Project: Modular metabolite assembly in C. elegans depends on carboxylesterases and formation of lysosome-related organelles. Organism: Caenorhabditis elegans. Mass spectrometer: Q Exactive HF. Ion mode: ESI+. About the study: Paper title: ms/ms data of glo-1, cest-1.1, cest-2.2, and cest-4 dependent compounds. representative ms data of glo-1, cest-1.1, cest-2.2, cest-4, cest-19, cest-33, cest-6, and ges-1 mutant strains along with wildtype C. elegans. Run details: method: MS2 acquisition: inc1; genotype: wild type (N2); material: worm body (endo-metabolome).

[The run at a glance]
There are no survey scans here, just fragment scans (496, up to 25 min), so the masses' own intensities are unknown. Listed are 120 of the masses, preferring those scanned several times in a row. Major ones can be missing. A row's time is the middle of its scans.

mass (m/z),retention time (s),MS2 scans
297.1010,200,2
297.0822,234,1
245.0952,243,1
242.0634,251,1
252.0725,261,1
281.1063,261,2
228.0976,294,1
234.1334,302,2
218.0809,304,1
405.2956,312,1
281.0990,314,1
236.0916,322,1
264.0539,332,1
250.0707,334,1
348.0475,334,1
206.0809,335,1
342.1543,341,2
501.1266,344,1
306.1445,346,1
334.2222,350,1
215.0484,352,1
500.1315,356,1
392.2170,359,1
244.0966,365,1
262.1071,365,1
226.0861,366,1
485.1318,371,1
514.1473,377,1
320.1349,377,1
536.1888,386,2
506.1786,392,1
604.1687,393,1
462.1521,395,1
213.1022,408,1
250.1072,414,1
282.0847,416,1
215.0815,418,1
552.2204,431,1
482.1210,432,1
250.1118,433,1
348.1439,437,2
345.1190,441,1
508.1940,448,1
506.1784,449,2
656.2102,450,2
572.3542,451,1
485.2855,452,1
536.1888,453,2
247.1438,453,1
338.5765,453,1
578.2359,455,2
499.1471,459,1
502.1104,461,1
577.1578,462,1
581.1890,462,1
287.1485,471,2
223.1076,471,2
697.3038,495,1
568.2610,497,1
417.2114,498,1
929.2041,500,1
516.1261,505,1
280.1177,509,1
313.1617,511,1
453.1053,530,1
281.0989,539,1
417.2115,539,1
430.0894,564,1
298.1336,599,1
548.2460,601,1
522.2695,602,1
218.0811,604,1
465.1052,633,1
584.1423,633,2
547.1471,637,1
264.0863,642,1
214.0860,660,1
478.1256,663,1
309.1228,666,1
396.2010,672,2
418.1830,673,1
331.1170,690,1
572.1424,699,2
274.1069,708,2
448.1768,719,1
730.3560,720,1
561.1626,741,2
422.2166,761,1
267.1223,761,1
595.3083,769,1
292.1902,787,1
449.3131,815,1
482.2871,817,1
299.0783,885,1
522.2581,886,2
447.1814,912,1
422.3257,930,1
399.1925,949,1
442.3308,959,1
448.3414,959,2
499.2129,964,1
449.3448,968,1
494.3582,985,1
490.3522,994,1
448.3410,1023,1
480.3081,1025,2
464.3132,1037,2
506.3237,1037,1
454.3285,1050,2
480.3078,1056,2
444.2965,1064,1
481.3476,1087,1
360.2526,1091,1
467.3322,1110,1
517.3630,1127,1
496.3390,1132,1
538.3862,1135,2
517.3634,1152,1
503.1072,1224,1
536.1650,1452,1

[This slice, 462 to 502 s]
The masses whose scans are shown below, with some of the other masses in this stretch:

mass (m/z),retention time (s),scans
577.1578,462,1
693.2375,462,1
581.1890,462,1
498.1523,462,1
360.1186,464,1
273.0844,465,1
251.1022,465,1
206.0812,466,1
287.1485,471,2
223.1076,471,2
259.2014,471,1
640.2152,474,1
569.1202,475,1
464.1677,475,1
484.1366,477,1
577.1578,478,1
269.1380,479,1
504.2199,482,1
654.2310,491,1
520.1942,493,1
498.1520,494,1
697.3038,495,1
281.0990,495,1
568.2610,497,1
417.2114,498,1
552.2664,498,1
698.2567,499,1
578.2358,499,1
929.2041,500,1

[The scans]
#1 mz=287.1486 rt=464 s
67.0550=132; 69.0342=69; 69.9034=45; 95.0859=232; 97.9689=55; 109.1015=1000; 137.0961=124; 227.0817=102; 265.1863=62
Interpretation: Composition C14H23O6+; not identified further.
Peaks:
67.0550 C5H7+
69.0342 C4H5O+
95.0859 C7H11+
109.1015 C8H13+
137.0961 C9H13O+

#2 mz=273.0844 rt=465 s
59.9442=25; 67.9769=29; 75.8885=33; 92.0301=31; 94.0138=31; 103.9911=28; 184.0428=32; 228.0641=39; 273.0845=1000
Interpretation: Ion formula probably C12H14N2NaO4+.

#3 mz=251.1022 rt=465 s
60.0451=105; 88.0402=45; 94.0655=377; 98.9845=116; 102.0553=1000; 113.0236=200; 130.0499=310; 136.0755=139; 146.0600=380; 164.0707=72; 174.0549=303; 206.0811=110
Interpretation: [M+H]+ of C12H14N2O4; a weak lead is methyl 4-(2-aminophenyl)-2-formamido-4-oxobutanoate, COC(=O)C(CC(=O)c1ccccc1N)NC=O or something close to it.
Peaks:
60.0451 C2H6NO+
88.0402 C3H6NO2+
94.0655 C6H8N+
102.0553 C4H8NO2+
113.0236 C5H5O3+
130.0499 C5H8NO3+
136.0755 C8H10NO+
146.0600 C9H8NO+
164.0707 C9H10NO2+ loss of C3H5NO2
174.0549 C10H8NO2+ loss of C2H7NO2
206.0811 C11H12NO3+ loss of CH3NO
Structure candidates for C12H14N2O4 [M+H]+, most likely first:
methyl 4-(2-aminophenyl)-2-formamido-4-oxobutanoate, COC(=O)C(CC(=O)c1ccccc1N)NC=O: 34%
not listed: 66%

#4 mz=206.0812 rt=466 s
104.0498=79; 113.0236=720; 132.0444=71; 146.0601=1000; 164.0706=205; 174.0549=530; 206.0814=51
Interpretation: Composition C11H12NO3+; not identified further.
Peaks:
104.0498 C7H6N+
113.0236 C5H5O3+ loss of C6H7N
132.0444 C8H6NO+ loss of C3H6O2
146.0601 C9H8NO+ loss of C2H4O2
164.0706 C9H10NO2+ loss of C2H2O
174.0549 C10H8NO2+ loss of CH4O
206.0814 C11H12NO3+ precursor

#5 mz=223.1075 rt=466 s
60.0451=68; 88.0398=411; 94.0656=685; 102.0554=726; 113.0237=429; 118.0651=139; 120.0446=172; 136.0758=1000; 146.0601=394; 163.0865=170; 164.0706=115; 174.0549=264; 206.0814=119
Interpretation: Ion C11H15N2O3+, likely [M+H]+ of C11H14N2O3; structure open.
Peaks:
60.0451 C2H6NO+
88.0398 C3H6NO2+
94.0656 C6H8N+
102.0554 C4H8NO2+
113.0237 C5H5O3+
118.0651 C8H8N+
120.0446 C7H6NO+
136.0758 C8H10NO+ loss of C3H5NO2
146.0601 C9H8NO+ loss of C2H7NO2
163.0865 C9H11N2O+ loss of C2H4O2
164.0706 C9H10NO2+ loss of C2H5NO
174.0549 C10H8NO2+
206.0814 C11H12NO3+ loss of NH3
Structure candidates for C11H14N2O3 [M+H]+, most likely first:
methyl 2-amino-4-(2-aminophenyl)-4-oxobutanoate, COC(=O)C(N)CC(=O)c1ccccc1N (in silico): 22%
not listed: 78%

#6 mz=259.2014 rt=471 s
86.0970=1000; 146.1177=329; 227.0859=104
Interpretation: Ion C13H27N2O3+, likely [M+H]+ of C13H26N2O3; structure open. Likely class: Carboxylic acids and derivatives.
Peaks:
86.0970 C5H12N+
146.1177 C7H16NO2+
Structure candidates for C13H26N2O3 [M+H]+, most likely first:
Leu-leu-ome, COC(=O)C(CC(C)C)NC(=O)C(N)CC(C)C: 28%
methyl 2-(3-isopentylureido)-3-methylpentanoate, CCC(C)C(NC(=O)NCCC(C)C)C(=O)OC: 5%
CCC(C)C(NC(=O)C(N)CC(C)C)C(=O)OC (in silico): 4%
not listed: 63%

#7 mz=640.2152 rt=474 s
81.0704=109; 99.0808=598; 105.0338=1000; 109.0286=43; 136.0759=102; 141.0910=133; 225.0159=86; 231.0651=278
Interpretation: Small ions: 136.0759 C8H10NO+, 99.0808 C6H11O+, 81.0704 C6H9+.

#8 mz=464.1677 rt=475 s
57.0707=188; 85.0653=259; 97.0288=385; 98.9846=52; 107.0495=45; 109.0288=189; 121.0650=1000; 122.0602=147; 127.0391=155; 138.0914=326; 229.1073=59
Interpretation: [M+H]+ of C19H30NO10P; a weak lead is CC(C)CC(=O)OC1C(Oc2ccc(CCN)cc2)OC(CO)C(O)C1OP(=O)(O)O or something close to it. Likely class: Saccharolipids.
Peaks:
57.0707 C4H9+
85.0653 C5H9O+
97.0288 C5H5O2+
98.9846 H4O4P+
107.0495 C7H7O+
109.0288 C6H5O2+
121.0650 C8H9O+
122.0602 C7H8NO+
127.0391 C6H7O3+
138.0914 C8H12NO+
229.1073 C11H17O5+
Structure candidates for C19H30NO10P [M+H]+, most likely first:
CC(C)CC(=O)OC1C(Oc2ccc(CCN)cc2)OC(CO)C(O)C1OP(=O)(O)O: 21%
CCC(C)C(=O)OC1C(Oc2ccc(CCN)cc2)OC(CO)C(O)C1OP(=O)(O)O: 9%
not listed: 70%

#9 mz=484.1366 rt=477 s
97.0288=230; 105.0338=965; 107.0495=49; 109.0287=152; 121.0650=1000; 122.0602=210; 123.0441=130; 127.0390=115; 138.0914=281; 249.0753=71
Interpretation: Candidate ion formulas, none certain: C26H23NNaO7+ 0.48; C21H27NO10P+ 0.42. Small ions: 122.0602 C7H8NO+, 121.0650 C8H9O+, 109.0287 C6H5O2+, 97.0288 C5H5O2+.

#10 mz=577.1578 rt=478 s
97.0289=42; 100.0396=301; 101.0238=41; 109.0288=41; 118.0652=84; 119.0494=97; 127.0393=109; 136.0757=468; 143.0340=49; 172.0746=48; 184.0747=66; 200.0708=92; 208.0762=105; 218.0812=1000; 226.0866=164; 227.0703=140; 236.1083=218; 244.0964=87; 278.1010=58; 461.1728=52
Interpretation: Small ions: 127.0393 C6H7O3+, 118.0652 C8H8N+, 100.0396 C4H6NO2+.

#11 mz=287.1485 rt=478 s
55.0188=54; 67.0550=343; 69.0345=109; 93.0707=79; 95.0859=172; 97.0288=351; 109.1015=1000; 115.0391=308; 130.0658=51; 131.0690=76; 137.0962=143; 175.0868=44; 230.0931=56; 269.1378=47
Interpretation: Composition C14H23O6+; not identified further.
Peaks:
55.0188 C3H3O+
67.0550 C5H7+
69.0345 C4H5O+
93.0707 C7H9+
95.0859 C7H11+
97.0288 C5H5O2+
109.1015 C8H13+
115.0391 C5H7O3+
137.0962 C9H13O+

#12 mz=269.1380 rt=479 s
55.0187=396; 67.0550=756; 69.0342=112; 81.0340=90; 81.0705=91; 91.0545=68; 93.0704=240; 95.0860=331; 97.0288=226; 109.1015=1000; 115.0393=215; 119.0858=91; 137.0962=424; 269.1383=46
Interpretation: Composition C14H21O5+; not identified further.
Peaks:
55.0187 C3H3O+
67.0550 C5H7+
69.0342 C4H5O+
81.0340 C5H5O+
81.0705 C6H9+
91.0545 C7H7+
93.0704 C7H9+
95.0860 C7H11+
97.0288 C5H5O2+
109.1015 C8H13+
115.0393 C5H7O3+
119.0858 C9H11+
137.0962 C9H13O+
269.1383 C14H21O5+ precursor

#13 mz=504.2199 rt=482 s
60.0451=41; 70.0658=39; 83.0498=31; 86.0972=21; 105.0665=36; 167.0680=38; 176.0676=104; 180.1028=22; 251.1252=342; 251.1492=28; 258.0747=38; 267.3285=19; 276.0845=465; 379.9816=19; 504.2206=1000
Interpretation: Candidate ion formulas, none certain: C22H30N7O7+ 0.08. Small ions: 105.0665 C3H9N2O2+, 83.0498 C5H7O+, 70.0658 C4H8N+, 60.0451 C2H6NO+.

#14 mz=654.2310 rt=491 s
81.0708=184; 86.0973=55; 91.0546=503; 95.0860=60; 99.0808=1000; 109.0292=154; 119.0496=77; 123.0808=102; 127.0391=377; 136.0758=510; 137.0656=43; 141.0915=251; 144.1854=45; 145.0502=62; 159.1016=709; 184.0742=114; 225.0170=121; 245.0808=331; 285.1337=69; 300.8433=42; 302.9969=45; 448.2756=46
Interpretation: Small ions: 145.0502 C6H9O4+, 141.0915 C8H13O2+, 123.0808 C8H11O+, 109.0292 C6H5O2+, 99.0808 C6H11O+, 95.0860 C7H11+, 91.0546 C7H7+, 86.0973 C5H12N+, 81.0708 C6H9+. Possible markers: 91.0546 (benzyl or tropylium).

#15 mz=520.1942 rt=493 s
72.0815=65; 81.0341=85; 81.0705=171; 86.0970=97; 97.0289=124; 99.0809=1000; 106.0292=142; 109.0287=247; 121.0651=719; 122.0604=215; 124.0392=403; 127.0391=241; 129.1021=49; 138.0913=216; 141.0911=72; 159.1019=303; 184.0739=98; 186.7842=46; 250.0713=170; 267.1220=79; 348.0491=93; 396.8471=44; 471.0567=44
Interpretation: Candidate ion formulas, none certain: C27H31NNaO8+ 0.14. Small ions: 159.1019 C8H15O3+, 127.0391 C6H7O3+, 122.0604 C7H8NO+, 121.0651 C8H9O+, 109.0287 C6H5O2+, 99.0809 C6H11O+, 97.0289 C5H5O2+, 86.0970 C5H12N+, 81.0705 C6H9+, 81.0341 C5H5O+, 72.0815 C4H10N+.

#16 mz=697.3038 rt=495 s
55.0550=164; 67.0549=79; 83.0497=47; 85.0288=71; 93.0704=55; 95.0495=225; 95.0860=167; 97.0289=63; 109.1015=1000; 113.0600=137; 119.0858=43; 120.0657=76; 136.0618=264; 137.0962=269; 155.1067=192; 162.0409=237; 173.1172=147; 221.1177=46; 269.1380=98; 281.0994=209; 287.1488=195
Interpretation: Small ions: 120.0657 C4H10NO3+, 113.0600 C6H9O2+, 109.1015 C8H13+, 97.0289 C5H5O2+, 95.0860 C7H11+, 95.0495 C6H7O+, 93.0704 C7H9+, 85.0288 C4H5O2+, 67.0549 C5H7+, 55.0550 C4H7+.

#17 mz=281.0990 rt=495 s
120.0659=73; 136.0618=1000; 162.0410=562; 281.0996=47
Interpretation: Ion C10H13N6O4+, likely [M+H]+ of C10H12N6O4; structure open.
Peaks:
120.0659 C4H10NO3+
162.0410 C6H4N5O+
281.0996 C10H13N6O4+ precursor
Structure candidates for C10H12N6O4 [M+H]+, most likely first:
3-hydroxy-2-(7H-purin-6-ylcarbamoylamino)butanoic acid, CC(O)C(NC(=O)Nc1ncnc2nc[nH]c12)C(=O)O: 39%
not listed: 61%

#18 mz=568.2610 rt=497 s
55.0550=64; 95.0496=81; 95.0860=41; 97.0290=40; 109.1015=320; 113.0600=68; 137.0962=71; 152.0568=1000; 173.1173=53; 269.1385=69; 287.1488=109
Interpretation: Small ions: 113.0600 C6H9O2+, 109.1015 C8H13+, 95.0496 C6H7O+, 55.0550 C4H7+.

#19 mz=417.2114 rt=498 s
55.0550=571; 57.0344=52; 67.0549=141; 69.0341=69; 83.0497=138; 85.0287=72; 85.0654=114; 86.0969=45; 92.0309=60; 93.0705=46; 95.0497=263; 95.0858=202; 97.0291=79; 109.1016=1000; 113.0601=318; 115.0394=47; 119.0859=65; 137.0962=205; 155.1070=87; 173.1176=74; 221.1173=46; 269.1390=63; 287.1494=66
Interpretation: Ion formula probably C20H33O9+.
Peaks:
55.0550 C4H7+
57.0344 C3H5O+
67.0549 C5H7+
69.0341 C4H5O+
83.0497 C5H7O+
85.0287 C4H5O2+
85.0654 C5H9O+
93.0705 C7H9+
95.0497 C6H7O+
95.0858 C7H11+
97.0291 C5H5O2+
109.1016 C8H13+
113.0601 C6H9O2+
115.0394 C5H7O3+
119.0859 C9H11+
137.0962 C9H13O+
155.1070 C9H15O2+
173.1176 C9H17O3+
221.1173 C13H17O3+
269.1390 C14H21O5+
287.1494 C14H23O6+

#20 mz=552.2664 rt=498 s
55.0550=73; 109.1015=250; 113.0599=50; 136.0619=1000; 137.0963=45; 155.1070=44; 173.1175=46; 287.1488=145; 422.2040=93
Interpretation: Small ions: 113.0599 C6H9O2+, 109.1015 C8H13+, 55.0550 C4H7+.

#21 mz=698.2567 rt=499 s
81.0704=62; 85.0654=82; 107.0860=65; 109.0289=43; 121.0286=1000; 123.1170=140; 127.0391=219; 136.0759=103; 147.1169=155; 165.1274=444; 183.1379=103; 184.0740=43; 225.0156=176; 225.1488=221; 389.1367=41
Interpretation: Small ions: 147.1169 C11H15+, 136.0759 C8H10NO+, 127.0391 C6H7O3+, 123.1170 C9H15+, 107.0860 C8H11+, 85.0654 C5H9O+, 81.0704 C6H9+.

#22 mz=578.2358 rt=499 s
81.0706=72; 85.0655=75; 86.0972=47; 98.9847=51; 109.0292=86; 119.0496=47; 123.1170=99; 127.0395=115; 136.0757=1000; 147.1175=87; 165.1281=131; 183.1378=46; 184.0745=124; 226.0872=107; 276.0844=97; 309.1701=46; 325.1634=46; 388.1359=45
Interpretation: Candidate ion formulas, none certain: C30H37NNaO9+ 0.18. Small ions: 165.1281 C11H17O+, 147.1175 C11H15+, 127.0395 C6H7O3+, 123.1170 C9H15+, 109.0292 C6H5O2+, 85.0655 C5H9O+, 81.0706 C6H9+.

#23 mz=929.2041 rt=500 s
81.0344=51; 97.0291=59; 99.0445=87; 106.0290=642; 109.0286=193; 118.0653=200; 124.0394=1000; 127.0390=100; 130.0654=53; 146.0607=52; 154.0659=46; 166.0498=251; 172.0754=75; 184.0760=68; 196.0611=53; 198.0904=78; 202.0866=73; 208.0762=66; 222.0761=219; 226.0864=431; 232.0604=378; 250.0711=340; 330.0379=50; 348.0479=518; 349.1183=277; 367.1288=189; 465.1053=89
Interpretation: Small ions: 130.0654 C9H8N+, 118.0653 C8H8N+, 109.0286 C6H5O2+, 99.0445 C5H7O2+, 97.0291 C5H5O2+, 81.0344 C5H5O+.

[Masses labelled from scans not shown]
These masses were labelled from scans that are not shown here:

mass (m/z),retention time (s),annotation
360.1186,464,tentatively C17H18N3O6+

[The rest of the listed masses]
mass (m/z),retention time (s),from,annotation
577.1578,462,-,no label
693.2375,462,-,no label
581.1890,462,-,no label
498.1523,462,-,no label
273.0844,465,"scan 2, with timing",probably [M+Na]+ of the molecule that gives 251.1022 (C12H14N2O4)
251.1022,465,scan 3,"tentatively methyl 4-(2-aminophenyl)-2-formamido-4-oxobutanoate or an isomer, C12H14N2O4 [M+H]+"
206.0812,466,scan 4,C11H12NO3+
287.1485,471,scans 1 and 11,C14H23O6+
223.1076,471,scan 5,probably C11H14N2O3 [M+H]+
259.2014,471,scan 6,probably C13H26N2O3 [M+H]+
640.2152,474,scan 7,no label
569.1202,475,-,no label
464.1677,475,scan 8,"tentatively CC(C)CC(=O)OC1C(Oc2ccc(CCN)cc2)OC(CO)C(O)C1OP(=O)(O)O or an isomer, C19H30NO10P [M+H]+"
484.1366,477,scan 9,no label
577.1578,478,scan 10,no label
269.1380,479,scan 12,C14H21O5+
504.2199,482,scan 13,no label
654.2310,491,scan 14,no label
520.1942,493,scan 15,no label
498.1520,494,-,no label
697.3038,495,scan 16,no label
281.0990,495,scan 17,probably C10H12N6O4 [M+H]+
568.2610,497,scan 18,no label
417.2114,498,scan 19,tentatively C20H33O9+
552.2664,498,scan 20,no label
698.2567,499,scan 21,no label
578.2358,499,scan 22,no label
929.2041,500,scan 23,no label

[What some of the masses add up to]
- At 465 s, 2 masses probably come from one molecule, tentatively methyl 4-(2-aminophenyl)-2-formamido-4-oxobutanoate or an isomer (C12H14N2O4): 251.1022 [M+H]+ and 273.0844 [M+Na]+.